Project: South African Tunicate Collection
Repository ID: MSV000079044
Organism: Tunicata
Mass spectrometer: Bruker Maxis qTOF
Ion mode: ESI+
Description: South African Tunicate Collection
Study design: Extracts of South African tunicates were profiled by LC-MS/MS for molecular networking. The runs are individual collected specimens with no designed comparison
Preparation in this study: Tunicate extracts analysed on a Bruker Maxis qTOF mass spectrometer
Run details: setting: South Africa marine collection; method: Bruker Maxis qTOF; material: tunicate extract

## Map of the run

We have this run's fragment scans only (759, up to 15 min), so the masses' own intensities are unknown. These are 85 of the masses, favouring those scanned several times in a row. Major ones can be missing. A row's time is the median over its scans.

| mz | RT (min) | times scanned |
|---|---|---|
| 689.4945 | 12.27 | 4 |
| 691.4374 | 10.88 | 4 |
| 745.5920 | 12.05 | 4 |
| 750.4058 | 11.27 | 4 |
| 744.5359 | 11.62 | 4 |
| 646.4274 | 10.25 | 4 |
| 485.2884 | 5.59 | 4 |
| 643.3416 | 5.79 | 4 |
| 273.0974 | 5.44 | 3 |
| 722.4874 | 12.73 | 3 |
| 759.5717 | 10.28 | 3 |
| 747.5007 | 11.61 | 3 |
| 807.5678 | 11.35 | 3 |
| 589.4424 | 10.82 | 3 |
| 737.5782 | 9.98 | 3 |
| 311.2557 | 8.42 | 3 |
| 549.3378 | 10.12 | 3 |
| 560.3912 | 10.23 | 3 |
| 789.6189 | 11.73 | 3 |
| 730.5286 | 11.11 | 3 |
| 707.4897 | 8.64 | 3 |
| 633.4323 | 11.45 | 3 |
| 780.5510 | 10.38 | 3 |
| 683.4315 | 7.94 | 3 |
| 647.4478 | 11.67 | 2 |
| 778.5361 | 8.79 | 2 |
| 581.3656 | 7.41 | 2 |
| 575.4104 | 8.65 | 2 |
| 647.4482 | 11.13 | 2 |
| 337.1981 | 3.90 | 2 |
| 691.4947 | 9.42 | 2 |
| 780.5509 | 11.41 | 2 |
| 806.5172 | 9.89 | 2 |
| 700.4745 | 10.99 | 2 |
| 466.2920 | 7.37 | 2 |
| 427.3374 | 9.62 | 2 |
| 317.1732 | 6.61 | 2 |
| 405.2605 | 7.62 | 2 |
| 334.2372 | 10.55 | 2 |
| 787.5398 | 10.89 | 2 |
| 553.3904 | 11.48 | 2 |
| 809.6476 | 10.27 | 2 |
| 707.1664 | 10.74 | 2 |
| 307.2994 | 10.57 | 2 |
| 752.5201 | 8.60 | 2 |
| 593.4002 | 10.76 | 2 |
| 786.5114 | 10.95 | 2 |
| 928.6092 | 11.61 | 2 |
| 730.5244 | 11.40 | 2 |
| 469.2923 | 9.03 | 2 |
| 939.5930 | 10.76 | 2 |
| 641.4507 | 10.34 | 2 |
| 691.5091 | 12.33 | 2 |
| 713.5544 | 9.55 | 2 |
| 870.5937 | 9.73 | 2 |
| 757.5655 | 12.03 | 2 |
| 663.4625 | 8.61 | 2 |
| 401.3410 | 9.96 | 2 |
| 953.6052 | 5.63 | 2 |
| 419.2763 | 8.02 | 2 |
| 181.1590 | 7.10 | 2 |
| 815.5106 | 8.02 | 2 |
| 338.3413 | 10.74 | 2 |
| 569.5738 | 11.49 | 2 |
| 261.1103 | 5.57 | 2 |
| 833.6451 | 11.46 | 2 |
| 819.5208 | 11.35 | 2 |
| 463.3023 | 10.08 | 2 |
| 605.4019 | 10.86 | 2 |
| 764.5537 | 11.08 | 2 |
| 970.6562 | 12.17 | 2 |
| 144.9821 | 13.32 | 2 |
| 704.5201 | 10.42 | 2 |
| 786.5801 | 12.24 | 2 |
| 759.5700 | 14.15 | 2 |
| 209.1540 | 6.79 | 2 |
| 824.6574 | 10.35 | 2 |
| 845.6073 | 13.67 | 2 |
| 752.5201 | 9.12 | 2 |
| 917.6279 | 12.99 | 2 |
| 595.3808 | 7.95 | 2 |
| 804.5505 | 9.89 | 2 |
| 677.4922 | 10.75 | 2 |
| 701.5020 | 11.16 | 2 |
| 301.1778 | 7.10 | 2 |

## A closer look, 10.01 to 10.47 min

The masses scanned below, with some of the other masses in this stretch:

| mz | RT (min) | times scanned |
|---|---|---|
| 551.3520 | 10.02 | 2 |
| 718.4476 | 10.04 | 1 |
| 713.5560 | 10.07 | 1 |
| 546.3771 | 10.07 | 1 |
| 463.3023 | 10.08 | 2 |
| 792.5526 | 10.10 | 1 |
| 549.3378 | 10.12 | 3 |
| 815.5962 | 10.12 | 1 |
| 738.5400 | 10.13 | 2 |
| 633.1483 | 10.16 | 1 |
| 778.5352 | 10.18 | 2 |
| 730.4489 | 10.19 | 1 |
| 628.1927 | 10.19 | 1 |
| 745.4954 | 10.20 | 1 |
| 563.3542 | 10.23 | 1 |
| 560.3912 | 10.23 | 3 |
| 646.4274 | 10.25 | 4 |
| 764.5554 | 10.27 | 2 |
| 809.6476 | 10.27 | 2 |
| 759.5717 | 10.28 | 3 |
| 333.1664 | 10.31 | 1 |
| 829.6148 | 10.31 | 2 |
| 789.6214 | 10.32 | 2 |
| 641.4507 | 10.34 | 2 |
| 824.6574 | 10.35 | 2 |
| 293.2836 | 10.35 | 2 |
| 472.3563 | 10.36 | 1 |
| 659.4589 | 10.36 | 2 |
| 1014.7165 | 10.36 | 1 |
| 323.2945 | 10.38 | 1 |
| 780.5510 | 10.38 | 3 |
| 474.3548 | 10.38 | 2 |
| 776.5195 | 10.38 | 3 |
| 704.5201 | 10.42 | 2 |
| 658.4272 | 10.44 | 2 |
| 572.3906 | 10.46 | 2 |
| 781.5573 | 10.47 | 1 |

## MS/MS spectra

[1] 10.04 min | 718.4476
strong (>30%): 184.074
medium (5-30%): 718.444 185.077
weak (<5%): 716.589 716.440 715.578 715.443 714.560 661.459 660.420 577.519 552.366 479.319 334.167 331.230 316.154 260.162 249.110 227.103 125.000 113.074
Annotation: [M+H]+ of PC 32:8, C40H64NO8P (rule-based lipid annotation).

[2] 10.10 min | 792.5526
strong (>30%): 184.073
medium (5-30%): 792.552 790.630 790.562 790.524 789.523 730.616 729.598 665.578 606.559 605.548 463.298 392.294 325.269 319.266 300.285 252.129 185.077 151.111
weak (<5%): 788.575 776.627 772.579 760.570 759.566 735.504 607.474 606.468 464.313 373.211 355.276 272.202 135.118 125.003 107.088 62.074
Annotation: Best ion formula, uncertain: C45H79NO8P+. Class: Glycerophospholipids.

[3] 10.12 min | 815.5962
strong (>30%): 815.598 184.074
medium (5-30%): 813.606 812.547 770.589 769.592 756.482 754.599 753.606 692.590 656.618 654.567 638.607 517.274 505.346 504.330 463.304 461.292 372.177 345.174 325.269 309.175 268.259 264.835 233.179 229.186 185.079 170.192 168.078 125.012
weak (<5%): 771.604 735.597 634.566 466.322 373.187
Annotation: Mass differences fit CH2O2 to 769.592. Fragments with one fitting formula: 170.192 C11H24N+. No confident formula. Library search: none.

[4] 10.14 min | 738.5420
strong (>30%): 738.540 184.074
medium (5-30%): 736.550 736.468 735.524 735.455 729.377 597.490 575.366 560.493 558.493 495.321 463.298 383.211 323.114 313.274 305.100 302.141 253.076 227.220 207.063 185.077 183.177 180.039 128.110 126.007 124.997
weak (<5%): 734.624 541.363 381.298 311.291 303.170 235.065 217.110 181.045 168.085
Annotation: [M+H]+ of PC O-34:5, C42H76NO7P (rule-based lipid annotation).

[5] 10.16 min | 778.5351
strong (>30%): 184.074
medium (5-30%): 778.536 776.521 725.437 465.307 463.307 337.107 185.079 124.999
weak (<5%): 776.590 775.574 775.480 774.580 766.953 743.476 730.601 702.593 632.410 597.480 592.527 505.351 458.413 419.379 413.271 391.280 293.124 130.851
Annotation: PC 36:6, C44H76NO8P, [M+H]+; phosphatidylcholine by its class-specific fragments. Only the total of carbons and double bonds is known.

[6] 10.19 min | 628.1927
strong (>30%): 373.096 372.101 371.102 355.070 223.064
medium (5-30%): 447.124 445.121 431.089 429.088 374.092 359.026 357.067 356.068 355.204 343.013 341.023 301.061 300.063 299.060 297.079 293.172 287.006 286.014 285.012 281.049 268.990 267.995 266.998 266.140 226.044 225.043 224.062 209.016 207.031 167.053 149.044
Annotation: Precursor ion composition C27H34NO16+; no structure assigned.

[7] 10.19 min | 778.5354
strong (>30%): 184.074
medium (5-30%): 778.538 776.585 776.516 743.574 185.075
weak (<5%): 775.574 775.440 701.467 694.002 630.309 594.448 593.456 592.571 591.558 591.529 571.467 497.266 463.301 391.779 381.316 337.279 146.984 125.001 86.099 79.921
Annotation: Ion C44H77NO8P+, likely [M+H]+ of C44H76NO8P; structure open. Class: Glycerophospholipids.

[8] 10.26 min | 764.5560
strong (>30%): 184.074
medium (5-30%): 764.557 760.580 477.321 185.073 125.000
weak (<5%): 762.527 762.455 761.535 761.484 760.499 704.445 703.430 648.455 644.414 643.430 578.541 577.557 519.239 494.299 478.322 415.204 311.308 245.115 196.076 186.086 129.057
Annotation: [M+H]+ of PC O-36:6, C44H78NO7P (rule-based lipid annotation).

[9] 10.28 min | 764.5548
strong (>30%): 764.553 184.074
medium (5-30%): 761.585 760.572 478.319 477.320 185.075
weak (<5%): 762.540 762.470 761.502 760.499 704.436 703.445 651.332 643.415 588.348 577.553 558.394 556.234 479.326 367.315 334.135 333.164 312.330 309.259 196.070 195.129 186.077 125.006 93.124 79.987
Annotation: Lipid: PC O-36:6 (C44H78NO7P, [M+H]+). Only the total of carbons and double bonds is known.

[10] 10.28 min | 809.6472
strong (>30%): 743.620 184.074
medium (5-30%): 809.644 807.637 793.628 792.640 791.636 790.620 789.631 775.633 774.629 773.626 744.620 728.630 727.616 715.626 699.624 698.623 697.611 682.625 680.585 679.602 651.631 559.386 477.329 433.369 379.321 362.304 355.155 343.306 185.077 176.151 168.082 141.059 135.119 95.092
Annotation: Mass differences fit H2O to 791.636, 2 H2O to 773.626. No confident formula. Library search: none.

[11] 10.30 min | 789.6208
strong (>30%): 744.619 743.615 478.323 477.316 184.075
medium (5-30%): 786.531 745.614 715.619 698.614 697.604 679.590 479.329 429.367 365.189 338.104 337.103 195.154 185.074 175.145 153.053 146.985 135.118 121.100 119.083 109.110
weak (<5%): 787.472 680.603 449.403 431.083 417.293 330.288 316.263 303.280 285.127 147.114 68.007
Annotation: Mass differences fit CH2O2 to 743.615, C2H2O3 to 715.619. Fragments with one fitting formula: 135.118 C10H15+. No confident formula. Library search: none.

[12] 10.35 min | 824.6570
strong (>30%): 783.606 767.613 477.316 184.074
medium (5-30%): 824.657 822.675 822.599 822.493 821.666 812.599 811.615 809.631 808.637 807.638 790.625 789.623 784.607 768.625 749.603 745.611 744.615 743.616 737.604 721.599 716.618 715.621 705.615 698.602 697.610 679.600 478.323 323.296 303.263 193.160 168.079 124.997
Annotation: [M+H]+ of PC O-40:4, C48H90NO7P (rule-based lipid annotation).

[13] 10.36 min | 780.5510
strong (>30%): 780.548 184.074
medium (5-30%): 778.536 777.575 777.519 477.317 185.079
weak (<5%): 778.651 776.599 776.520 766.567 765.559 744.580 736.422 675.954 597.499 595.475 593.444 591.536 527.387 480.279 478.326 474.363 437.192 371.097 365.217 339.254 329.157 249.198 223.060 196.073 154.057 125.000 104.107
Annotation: phosphatidylcholine; PC 36:5; C44H78NO8P; [M+H]+. Sum composition; the individual chains are not resolved.

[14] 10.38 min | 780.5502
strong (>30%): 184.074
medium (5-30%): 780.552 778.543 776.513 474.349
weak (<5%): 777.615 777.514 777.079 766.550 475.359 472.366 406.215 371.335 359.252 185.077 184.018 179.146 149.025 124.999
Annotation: [M+H]+ of PC 36:5, C44H78NO8P (rule-based lipid annotation).

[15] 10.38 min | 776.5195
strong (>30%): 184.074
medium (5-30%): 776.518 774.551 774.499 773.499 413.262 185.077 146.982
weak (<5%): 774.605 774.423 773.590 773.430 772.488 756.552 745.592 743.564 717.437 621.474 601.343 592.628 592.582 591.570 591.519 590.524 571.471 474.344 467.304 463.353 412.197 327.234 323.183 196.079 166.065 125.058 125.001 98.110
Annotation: Ion C44H75NO8P+, likely [M+H]+ of C44H74NO8P; structure open.

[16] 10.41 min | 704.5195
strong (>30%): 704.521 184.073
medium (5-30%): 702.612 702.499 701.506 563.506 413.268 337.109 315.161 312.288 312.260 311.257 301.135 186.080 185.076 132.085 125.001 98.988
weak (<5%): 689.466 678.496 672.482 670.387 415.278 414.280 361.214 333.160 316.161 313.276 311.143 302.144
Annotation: Composition C38H75NO8P+; not identified further. Class: Glycerophospholipids.

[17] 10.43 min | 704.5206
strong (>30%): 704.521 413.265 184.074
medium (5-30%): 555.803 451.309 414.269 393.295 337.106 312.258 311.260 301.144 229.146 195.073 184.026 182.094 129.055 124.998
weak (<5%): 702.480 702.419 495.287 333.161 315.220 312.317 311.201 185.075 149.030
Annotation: phosphatidylcholine; PC 30:1; C38H74NO8P; [M+H]+.

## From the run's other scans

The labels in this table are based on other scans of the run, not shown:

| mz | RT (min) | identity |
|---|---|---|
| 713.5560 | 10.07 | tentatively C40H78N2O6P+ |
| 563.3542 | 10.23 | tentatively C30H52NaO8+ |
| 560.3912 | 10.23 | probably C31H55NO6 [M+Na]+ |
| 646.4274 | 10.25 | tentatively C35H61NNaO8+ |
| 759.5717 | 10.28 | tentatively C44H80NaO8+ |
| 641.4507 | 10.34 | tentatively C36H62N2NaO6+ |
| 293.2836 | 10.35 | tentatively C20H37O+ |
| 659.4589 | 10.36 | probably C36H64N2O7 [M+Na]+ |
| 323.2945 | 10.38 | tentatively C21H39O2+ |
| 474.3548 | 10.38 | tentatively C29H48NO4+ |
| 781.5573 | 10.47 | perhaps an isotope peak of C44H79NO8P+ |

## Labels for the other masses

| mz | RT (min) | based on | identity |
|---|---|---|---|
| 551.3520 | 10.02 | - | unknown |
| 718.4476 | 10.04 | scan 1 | PC 32:8, C40H64NO8P [M+H]+ |
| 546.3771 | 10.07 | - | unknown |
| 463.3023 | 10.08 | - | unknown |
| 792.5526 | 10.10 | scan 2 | tentatively C45H79NO8P+ |
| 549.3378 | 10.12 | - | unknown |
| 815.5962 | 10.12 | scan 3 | unknown |
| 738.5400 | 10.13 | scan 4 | PC O-34:5, C42H76NO7P [M+H]+ |
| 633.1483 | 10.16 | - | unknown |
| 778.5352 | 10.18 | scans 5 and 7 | PC 36:6, C44H76NO8P [M+H]+ |
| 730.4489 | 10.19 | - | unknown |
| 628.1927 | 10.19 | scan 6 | C27H34NO16+ |
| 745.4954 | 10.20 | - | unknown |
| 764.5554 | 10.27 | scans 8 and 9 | PC O-36:6, C44H78NO7P [M+H]+ |
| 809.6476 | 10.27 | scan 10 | unknown |
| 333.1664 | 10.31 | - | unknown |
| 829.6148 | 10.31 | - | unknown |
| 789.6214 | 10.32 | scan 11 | unknown |
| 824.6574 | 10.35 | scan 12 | PC O-40:4, C48H90NO7P [M+H]+ |
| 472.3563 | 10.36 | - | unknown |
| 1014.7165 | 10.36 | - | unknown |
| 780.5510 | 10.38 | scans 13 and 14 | PC 36:5, C44H78NO8P [M+H]+ |
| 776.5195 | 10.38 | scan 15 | probably C44H74NO8P [M+H]+ |
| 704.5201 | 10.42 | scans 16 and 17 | PC 30:1, C38H74NO8P [M+H]+ |
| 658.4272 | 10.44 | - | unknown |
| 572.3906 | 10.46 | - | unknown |